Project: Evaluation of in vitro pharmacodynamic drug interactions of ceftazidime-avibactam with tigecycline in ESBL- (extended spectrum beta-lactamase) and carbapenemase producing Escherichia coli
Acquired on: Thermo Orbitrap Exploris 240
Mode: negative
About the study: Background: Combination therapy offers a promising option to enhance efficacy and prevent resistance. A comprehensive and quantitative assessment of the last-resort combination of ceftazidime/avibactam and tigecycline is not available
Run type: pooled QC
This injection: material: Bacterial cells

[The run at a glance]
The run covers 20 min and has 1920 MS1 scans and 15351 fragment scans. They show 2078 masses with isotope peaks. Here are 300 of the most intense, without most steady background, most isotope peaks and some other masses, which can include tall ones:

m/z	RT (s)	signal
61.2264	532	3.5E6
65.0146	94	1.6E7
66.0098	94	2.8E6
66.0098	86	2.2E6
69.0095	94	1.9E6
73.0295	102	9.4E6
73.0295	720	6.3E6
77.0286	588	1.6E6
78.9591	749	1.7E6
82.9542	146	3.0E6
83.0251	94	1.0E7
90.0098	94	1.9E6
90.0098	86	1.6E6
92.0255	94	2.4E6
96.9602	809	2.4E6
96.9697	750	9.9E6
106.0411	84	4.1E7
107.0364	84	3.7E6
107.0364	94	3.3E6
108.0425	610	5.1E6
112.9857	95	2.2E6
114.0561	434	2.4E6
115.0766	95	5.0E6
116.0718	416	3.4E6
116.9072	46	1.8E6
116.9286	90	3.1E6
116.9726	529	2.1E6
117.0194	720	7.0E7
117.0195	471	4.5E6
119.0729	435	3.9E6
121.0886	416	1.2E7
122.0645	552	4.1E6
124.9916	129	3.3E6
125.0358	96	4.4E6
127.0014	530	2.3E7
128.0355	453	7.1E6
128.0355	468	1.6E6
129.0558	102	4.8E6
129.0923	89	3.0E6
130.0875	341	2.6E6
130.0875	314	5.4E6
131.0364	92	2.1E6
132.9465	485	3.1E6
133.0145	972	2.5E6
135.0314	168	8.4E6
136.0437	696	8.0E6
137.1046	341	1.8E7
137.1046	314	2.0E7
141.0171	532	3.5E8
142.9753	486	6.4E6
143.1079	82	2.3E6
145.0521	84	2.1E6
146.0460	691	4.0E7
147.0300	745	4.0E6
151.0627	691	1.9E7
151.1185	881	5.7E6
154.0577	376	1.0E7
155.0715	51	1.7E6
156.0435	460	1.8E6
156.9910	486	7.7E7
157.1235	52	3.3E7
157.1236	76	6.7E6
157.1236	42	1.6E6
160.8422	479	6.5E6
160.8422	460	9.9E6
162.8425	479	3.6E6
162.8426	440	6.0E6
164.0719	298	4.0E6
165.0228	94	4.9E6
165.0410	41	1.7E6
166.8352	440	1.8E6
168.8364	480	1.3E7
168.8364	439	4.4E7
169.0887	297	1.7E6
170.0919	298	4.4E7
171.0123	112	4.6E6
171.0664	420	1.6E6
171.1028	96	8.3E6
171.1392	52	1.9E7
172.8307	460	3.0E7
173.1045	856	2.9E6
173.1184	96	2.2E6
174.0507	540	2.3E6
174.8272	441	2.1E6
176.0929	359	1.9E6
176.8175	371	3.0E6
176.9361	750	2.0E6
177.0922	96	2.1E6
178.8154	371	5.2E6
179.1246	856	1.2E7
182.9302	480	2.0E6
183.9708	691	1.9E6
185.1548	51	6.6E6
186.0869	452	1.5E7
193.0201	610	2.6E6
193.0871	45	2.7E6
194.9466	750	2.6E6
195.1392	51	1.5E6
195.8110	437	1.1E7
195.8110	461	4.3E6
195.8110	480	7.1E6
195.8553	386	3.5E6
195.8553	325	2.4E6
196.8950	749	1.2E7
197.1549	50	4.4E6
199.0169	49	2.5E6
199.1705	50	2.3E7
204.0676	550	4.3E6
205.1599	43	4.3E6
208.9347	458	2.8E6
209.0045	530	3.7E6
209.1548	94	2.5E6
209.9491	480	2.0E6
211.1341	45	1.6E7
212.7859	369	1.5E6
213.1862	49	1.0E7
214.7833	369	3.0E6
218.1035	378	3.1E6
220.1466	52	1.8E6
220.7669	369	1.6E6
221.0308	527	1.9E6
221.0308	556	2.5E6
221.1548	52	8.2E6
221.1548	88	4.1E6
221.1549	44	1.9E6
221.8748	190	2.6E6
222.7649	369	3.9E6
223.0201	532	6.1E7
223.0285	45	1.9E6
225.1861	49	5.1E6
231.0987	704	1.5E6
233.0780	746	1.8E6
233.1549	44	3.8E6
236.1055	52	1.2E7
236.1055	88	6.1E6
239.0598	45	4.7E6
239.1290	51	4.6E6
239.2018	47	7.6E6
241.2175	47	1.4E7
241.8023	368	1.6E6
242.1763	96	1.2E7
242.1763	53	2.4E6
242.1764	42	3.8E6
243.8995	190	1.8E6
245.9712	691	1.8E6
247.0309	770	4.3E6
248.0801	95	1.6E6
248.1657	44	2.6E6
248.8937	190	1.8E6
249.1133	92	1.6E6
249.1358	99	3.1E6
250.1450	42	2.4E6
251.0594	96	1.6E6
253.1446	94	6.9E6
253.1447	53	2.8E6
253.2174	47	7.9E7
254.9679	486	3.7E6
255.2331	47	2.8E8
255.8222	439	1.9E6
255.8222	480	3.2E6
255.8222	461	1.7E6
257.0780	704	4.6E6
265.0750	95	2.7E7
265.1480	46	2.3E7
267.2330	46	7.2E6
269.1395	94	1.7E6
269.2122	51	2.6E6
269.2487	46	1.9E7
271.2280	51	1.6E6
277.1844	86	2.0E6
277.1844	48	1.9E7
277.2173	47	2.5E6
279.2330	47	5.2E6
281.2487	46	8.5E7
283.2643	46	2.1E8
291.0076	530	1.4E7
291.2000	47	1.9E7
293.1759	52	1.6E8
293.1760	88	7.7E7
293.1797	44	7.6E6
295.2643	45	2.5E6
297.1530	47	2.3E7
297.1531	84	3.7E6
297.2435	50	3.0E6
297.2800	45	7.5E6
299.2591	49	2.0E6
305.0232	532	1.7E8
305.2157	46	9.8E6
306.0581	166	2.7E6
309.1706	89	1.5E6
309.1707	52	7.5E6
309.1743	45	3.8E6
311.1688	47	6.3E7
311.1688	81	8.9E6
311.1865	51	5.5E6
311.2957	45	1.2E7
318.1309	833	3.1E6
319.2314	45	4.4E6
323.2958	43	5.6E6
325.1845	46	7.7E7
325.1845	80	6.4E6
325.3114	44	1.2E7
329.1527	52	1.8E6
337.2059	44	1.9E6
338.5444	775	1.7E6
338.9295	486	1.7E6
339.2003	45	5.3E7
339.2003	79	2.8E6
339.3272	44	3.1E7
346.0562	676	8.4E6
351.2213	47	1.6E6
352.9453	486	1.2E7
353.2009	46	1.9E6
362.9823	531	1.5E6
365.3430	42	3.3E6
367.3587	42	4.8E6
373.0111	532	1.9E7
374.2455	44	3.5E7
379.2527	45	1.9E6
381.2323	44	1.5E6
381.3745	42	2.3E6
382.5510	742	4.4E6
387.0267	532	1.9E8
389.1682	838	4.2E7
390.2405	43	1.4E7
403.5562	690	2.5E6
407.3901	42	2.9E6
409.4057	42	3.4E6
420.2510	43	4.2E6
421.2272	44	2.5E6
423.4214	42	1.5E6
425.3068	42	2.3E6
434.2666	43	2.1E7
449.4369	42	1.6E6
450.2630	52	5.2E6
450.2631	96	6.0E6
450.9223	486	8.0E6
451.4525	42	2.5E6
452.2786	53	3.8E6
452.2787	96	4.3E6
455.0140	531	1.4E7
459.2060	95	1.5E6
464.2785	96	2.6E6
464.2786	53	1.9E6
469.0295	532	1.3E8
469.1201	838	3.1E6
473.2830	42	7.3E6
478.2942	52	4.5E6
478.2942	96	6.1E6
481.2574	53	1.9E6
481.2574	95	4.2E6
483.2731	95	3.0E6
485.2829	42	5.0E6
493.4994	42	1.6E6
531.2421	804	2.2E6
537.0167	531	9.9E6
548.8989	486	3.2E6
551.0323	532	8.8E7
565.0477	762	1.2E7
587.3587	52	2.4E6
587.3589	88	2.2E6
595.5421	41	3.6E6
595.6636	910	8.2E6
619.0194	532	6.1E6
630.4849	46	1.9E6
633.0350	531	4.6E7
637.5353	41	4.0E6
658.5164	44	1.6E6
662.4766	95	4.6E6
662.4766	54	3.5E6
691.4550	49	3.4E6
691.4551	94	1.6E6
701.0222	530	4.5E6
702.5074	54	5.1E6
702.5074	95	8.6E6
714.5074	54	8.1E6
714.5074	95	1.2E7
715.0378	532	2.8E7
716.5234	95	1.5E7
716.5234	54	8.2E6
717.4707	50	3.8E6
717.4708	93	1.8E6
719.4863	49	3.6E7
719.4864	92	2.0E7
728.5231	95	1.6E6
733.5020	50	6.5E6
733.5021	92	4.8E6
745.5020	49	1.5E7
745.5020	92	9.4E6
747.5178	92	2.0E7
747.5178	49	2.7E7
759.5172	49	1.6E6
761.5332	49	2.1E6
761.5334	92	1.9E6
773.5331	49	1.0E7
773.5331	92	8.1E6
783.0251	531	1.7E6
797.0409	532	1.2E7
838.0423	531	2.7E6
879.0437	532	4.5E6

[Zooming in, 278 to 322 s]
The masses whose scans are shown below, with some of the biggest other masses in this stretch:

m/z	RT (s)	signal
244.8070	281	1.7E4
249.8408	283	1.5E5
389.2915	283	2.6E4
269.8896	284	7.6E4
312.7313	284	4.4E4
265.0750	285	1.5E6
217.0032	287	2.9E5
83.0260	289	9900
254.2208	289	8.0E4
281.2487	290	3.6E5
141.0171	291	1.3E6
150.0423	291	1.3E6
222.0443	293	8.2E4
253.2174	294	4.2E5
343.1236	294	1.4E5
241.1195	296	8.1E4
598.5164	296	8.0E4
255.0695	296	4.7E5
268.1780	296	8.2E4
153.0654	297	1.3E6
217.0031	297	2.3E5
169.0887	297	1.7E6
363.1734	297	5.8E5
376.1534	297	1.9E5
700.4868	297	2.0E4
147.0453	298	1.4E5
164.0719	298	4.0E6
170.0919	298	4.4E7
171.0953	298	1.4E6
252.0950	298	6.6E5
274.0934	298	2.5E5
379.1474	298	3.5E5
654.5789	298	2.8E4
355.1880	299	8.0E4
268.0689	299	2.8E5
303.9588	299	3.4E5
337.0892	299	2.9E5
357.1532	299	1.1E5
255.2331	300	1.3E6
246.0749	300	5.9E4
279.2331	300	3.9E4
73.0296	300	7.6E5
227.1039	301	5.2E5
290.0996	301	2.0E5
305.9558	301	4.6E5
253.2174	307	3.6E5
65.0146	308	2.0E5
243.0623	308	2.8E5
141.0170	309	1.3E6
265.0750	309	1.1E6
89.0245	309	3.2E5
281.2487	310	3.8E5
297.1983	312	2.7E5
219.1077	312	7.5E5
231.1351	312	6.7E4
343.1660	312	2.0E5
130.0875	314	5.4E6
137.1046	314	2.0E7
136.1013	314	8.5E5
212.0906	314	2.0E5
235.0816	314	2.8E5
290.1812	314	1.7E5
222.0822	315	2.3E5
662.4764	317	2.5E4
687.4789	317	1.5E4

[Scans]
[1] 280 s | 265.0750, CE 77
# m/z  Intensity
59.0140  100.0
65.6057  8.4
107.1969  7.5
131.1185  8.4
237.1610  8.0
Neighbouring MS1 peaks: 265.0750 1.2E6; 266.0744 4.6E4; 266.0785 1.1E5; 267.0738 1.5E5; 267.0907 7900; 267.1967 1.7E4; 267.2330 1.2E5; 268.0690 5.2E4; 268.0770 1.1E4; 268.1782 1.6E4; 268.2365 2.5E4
Tentative composition C10H17O6S-. Estimated probability 0.59.
Peak assignments:
- 59.0140 = C2H3O2-

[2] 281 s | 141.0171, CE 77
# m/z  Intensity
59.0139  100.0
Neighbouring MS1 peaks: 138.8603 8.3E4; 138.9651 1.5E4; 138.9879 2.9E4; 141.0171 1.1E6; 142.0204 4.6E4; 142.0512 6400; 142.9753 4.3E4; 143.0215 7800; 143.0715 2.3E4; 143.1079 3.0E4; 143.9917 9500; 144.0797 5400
Tentative composition C4H6NaO4-. Another ion of the same compound would help confirm this. Estimated probability 0.86.
Peak assignments:
- 59.0139 = C2H3O2- (loss of C2H3NaO2)

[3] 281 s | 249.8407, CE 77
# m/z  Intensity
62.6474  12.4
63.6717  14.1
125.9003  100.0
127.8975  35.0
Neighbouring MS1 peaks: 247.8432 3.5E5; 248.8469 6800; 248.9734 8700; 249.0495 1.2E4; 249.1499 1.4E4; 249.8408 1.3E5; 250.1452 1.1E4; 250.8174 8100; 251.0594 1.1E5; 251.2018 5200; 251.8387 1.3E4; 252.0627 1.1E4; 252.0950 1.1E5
Likely inorganic or metal-containing ion. This scan alone may not settle the call. Estimated probability 0.78.

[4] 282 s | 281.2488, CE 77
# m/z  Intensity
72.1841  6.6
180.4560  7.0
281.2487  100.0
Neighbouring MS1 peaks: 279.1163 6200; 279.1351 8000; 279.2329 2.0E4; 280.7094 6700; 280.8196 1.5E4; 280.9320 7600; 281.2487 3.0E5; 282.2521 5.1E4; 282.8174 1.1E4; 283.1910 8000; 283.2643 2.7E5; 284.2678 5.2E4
Tentative composition C18H33O2-. This scan alone may not settle the call.

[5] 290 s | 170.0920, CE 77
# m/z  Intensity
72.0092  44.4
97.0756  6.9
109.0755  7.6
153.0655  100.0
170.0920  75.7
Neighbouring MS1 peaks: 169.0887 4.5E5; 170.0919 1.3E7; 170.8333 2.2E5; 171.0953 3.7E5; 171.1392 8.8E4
Precursor loses NH3 to 153.0655.

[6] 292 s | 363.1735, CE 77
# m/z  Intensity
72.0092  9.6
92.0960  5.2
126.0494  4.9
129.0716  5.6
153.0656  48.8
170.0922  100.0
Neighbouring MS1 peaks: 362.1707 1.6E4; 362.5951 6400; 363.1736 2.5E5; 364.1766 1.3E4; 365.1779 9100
Unassigned.

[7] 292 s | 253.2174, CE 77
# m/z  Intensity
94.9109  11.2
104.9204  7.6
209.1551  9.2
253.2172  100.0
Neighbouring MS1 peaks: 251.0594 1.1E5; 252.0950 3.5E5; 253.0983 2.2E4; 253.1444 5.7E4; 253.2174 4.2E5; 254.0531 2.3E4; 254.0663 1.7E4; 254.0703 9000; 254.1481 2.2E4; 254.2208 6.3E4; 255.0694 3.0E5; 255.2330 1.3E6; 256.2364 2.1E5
C16H29O2-; most likely C16H30O2 as [M-H]-. No structure assigned.

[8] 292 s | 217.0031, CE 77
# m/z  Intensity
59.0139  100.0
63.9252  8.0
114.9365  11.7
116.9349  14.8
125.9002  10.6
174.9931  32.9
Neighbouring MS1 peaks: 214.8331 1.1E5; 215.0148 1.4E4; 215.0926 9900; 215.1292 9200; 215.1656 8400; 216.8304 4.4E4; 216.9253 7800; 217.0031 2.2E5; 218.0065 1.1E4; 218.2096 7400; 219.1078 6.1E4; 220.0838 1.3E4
Ranked ion formulas (unconfirmed): C4H11O6P2- 0.21. Precursor loses C2H2O to 174.9931.

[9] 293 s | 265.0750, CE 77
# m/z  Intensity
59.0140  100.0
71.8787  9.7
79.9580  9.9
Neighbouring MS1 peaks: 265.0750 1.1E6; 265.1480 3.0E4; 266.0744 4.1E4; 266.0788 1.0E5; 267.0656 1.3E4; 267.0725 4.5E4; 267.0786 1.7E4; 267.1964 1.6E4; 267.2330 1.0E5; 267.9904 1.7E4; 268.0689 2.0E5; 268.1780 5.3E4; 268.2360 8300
Tentative composition C10H17O6S-. Estimated probability 0.78.
Peak assignments:
- 59.0140 = C2H3O2-

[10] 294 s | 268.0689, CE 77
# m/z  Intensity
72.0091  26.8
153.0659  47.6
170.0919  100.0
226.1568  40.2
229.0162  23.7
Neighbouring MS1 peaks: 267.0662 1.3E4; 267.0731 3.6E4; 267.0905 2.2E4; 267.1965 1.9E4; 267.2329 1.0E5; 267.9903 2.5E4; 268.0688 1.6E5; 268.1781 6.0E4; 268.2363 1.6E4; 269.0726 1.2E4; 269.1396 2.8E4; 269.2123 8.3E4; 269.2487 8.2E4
Precursor loses H3PO4 to 170.0919.

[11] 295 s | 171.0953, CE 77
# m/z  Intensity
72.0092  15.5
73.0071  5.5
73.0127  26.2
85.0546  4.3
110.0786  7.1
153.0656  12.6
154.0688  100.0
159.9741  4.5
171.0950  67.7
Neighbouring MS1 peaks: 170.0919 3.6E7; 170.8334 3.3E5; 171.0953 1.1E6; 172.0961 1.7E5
Precursor loses NH3 to 154.0688.

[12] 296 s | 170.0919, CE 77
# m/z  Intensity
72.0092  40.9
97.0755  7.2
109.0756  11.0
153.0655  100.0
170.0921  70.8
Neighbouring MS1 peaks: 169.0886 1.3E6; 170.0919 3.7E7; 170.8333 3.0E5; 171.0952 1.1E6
Precursor loses NH3 to 153.0655.

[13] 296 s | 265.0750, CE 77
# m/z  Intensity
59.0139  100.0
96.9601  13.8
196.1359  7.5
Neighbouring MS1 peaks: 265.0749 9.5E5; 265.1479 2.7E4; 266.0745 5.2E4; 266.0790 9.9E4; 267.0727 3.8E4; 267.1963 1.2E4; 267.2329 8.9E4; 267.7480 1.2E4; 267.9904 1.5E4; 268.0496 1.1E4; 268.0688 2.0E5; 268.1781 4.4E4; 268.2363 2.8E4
Tentative composition C10H17O6S-. Estimated probability 0.81.
Peak assignments:
- 96.9601 = HO4S-
- 59.0139 = C2H3O2-

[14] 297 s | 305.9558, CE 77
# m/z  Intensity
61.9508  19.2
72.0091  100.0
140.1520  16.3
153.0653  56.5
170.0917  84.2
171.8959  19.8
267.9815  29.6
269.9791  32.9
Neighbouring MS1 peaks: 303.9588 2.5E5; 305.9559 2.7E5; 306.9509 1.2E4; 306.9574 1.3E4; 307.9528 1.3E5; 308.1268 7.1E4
Precursor loses HCl to 269.9791.

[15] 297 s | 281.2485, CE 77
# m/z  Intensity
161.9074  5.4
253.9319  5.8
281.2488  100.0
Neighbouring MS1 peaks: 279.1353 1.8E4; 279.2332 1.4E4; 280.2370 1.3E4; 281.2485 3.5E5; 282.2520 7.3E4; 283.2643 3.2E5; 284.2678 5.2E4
The ion is C18H33O2-. This scan alone may not settle the call.

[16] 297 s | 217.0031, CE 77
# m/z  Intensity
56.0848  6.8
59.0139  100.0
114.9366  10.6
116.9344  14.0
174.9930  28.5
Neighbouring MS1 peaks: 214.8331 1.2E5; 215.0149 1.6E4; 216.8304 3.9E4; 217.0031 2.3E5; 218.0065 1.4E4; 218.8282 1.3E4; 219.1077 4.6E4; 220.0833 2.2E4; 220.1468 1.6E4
Ranked ion formulas (unconfirmed): C4H11O6P2- 0.10. Precursor loses C2H2O to 174.9930.

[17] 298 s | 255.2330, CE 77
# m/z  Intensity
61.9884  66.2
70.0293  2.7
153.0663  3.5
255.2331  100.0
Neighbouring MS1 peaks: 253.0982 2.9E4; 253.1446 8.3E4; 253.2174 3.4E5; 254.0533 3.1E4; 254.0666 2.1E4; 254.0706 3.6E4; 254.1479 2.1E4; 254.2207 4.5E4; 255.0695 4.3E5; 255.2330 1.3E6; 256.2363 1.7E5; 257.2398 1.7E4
The ion is C16H31O2-.

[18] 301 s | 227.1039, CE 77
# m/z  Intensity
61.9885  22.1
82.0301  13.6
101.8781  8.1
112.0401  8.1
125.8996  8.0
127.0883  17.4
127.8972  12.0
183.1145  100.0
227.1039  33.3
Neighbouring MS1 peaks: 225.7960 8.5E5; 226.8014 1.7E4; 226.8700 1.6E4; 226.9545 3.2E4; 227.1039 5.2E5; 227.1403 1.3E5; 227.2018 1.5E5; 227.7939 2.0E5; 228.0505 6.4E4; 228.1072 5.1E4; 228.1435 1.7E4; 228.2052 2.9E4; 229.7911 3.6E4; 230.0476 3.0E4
The ion is C10H15N2O4-. Estimated probability 0.99. Likely class: Carboxylic acids and derivatives.
Peak assignments:
- 227.1039 = C10H15N2O4- (precursor)
- 183.1145 = C9H15N2O2- (loss of CO2)
- 127.0883 = C6H11N2O-
- 112.0401 = C5H6NO2-
- 82.0301 = C4H4NO-

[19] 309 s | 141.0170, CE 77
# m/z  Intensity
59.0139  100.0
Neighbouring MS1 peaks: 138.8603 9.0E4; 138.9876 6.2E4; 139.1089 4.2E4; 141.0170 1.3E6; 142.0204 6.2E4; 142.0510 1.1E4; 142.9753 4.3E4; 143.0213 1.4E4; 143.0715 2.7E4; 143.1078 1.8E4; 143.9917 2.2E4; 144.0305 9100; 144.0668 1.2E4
Tentative composition C4H6NaO4-. Another ion of the same compound would help confirm this. Estimated probability 0.88.
Peak assignments:
- 59.0139 = C2H3O2- (loss of C2H3NaO2)

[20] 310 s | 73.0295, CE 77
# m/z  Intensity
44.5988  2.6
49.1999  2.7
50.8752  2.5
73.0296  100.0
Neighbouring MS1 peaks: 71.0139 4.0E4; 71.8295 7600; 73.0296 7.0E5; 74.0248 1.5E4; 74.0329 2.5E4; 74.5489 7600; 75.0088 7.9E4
The ion is C3H5O2-. This scan alone may not settle the call.

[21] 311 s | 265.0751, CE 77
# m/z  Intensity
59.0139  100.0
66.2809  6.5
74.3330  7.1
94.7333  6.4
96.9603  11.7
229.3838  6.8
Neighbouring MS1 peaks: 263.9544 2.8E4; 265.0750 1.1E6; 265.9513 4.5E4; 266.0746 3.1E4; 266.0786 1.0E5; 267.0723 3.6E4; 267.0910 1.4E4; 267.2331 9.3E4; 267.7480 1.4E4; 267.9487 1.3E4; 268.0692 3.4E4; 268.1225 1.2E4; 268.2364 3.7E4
C10H17O6S-; most likely C10H18O6S as [M-H]-. No structure assigned. This scan alone may not settle the call. Estimated probability 0.74.
Peak assignments:
- 96.9603 = HO4S-
- 59.0139 = C2H3O2-

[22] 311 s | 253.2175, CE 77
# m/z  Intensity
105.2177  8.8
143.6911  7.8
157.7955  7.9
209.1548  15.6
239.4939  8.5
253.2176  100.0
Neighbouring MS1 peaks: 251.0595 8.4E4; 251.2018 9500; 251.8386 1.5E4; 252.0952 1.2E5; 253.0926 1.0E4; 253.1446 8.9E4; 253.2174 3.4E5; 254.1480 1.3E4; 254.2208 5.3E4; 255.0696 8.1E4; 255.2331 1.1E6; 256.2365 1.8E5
The ion is C16H29O2-. This scan alone may not settle the call.

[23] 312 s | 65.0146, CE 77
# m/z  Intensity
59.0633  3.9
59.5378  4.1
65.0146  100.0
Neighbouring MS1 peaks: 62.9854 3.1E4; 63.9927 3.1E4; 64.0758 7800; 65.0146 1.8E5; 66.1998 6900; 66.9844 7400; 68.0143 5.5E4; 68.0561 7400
The ion is C3HN2-. Another ion of the same compound would help confirm this.

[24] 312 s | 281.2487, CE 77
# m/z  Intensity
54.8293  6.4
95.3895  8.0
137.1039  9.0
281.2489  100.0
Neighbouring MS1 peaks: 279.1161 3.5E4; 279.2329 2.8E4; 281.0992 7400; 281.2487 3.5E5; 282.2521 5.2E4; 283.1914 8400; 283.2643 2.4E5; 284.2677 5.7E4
The ion is C18H33O2-. This scan alone may not settle the call.

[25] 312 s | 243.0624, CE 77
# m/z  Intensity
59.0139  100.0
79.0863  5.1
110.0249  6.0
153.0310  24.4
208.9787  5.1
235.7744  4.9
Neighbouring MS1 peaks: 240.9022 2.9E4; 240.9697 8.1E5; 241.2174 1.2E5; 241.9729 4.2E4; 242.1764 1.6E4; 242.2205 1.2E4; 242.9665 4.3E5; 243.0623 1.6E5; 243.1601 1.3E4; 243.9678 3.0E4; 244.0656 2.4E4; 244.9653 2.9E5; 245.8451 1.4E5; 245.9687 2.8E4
Likely Pseudouridine, O=c1[nH]cc(C2OC(CO)C(O)C2O)c(=O)[nH]1 (C9H12N2O6, [M-H]-). Estimated probability 0.71. The spectrum may be mixed.
Structure candidates for C9H12N2O6 [M-H]-, most likely first:
- 0.71 Pseudouridine, O=c1[nH]cc(C2OC(CO)C(O)C2O)c(=O)[nH]1
- 0.04 O=c1cc(C2OC(CO)C(O)C2O)[nH]c(=O)[nH]1
- 0.25 not listed
Peak assignments:
- 153.0310 = C6H5N2O3- (loss of C3H6O3)
- 110.0249 = C5H4NO2-
- 59.0139 = C2H3O2-

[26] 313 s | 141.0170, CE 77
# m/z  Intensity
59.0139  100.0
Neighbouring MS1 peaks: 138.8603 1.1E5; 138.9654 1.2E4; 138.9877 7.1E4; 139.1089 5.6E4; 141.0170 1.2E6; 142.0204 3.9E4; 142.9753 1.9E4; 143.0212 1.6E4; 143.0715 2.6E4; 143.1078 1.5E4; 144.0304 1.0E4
Tentative composition C4H6NaO4-. Another ion of the same compound would help confirm this. Estimated probability 0.85.
Peak assignments:
- 59.0139 = C2H3O2- (loss of C2H3NaO2)

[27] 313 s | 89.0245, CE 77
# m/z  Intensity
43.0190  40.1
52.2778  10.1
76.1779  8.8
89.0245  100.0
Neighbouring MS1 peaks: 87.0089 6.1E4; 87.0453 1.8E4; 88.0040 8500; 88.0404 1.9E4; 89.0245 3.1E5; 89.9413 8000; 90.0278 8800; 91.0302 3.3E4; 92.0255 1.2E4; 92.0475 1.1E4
The ion is C3H5O3-. This scan alone may not settle the call. Estimated probability 0.98.
Peak assignments:
- 89.0245 = C3H5O3- (precursor)
- 43.0190 = C2H3O- (loss of CH2O2)

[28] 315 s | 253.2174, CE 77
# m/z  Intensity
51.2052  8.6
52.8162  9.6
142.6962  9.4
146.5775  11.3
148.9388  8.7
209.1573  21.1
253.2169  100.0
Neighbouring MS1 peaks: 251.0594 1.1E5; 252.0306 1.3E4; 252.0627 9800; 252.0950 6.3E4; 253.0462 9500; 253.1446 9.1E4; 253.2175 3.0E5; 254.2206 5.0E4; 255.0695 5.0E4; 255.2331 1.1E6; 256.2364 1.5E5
The ion is C16H29O2-. This scan alone may not settle the call.

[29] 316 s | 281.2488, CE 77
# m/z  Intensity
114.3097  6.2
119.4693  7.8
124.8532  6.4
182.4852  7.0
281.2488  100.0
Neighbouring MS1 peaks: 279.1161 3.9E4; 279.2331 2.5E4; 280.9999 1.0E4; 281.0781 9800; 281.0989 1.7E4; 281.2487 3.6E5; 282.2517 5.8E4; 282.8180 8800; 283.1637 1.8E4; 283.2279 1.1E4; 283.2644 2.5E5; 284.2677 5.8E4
The ion is C18H33O2-. This scan alone may not settle the call.

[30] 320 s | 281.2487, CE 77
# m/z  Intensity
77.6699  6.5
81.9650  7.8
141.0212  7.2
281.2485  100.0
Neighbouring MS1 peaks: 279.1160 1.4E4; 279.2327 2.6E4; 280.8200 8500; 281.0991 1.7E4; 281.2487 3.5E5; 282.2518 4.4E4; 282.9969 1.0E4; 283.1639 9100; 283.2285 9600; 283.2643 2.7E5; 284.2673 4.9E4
The ion is C18H33O2-. This scan alone may not settle the call.

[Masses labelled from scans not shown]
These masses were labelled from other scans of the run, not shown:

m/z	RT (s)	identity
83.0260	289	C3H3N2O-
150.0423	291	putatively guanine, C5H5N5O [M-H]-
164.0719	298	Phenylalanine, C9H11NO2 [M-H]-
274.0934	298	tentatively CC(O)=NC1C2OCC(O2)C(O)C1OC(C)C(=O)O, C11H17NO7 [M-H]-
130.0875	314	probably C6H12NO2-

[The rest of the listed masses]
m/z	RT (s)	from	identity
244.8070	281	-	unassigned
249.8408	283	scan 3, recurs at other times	probably an inorganic or metal-containing ion (perhaps background, or a peak's tail)
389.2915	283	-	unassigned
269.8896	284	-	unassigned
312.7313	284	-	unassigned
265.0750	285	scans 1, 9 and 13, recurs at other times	tentatively C10H17O6S- (perhaps background, or a peak's tail)
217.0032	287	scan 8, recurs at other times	unassigned (perhaps background, or a peak's tail)
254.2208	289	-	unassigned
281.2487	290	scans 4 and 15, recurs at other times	tentatively C18H33O2- (perhaps background, or a peak's tail)
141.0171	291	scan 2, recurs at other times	tentatively C4H6NaO4- (perhaps background, or a peak's tail)
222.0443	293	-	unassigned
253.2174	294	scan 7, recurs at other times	probably C16H30O2 [M-H]- (perhaps background, or a peak's tail)
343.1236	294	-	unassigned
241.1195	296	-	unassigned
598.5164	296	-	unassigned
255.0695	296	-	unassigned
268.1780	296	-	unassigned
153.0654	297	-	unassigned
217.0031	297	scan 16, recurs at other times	unassigned (perhaps background, or a peak's tail)
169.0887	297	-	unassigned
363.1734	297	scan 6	unassigned
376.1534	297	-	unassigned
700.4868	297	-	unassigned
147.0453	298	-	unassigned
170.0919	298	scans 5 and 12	unassigned
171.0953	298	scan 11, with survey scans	probably an isotope peak of 170.0919
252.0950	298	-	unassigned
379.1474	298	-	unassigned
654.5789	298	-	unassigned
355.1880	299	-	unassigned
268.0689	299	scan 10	unassigned
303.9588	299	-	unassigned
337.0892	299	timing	probably [M+NO3]- of the molecule that gives 274.0934 (tentatively CC(O)=NC1C2OCC(O2)C(O)C1OC(C)C(=O)O)
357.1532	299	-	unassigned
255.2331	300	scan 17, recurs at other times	probably C16H31O2- (perhaps background, or a peak's tail)
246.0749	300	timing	probably [M-H+CH3COONa]- of the molecule that gives 164.0719 (Phenylalanine)
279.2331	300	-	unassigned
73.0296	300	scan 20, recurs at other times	probably C3H5O2- (perhaps background, or a peak's tail)
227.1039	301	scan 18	C10H15N2O4-
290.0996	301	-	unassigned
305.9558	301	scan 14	unassigned
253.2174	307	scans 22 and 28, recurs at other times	probably C16H29O2- (perhaps background, or a peak's tail)
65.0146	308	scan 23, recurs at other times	probably C3HN2- (perhaps background, or a peak's tail)
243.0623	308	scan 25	likely Pseudouridine, C9H12N2O6 [M-H]- (the spectrum may be mixed)
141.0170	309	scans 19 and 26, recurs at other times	tentatively C4H6NaO4- (perhaps background, or a peak's tail)
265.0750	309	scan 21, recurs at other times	probably C10H18O6S [M-H]- (perhaps background, or a peak's tail)
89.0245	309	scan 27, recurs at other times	probably C3H5O3- (perhaps background, or a peak's tail)
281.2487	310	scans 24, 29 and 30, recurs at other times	probably C18H33O2- (perhaps background, or a peak's tail)
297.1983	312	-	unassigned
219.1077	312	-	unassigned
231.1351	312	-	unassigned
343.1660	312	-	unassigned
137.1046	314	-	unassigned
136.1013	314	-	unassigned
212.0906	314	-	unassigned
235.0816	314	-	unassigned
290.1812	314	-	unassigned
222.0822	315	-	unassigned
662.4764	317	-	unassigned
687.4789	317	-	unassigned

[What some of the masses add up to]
- At 298 s, 2 masses probably come from one molecule, Phenylalanine (C9H11NO2): 164.0719 [M-H]- and 246.0749 [M-H+CH3COONa]-.
- At 298 s, 2 masses probably come from one molecule, tentatively CC(O)=NC1C2OCC(O2)C(O)C1OC(C)C(=O)O (C11H17NO7): 274.0934 [M-H]- and 337.0892 [M+NO3]-.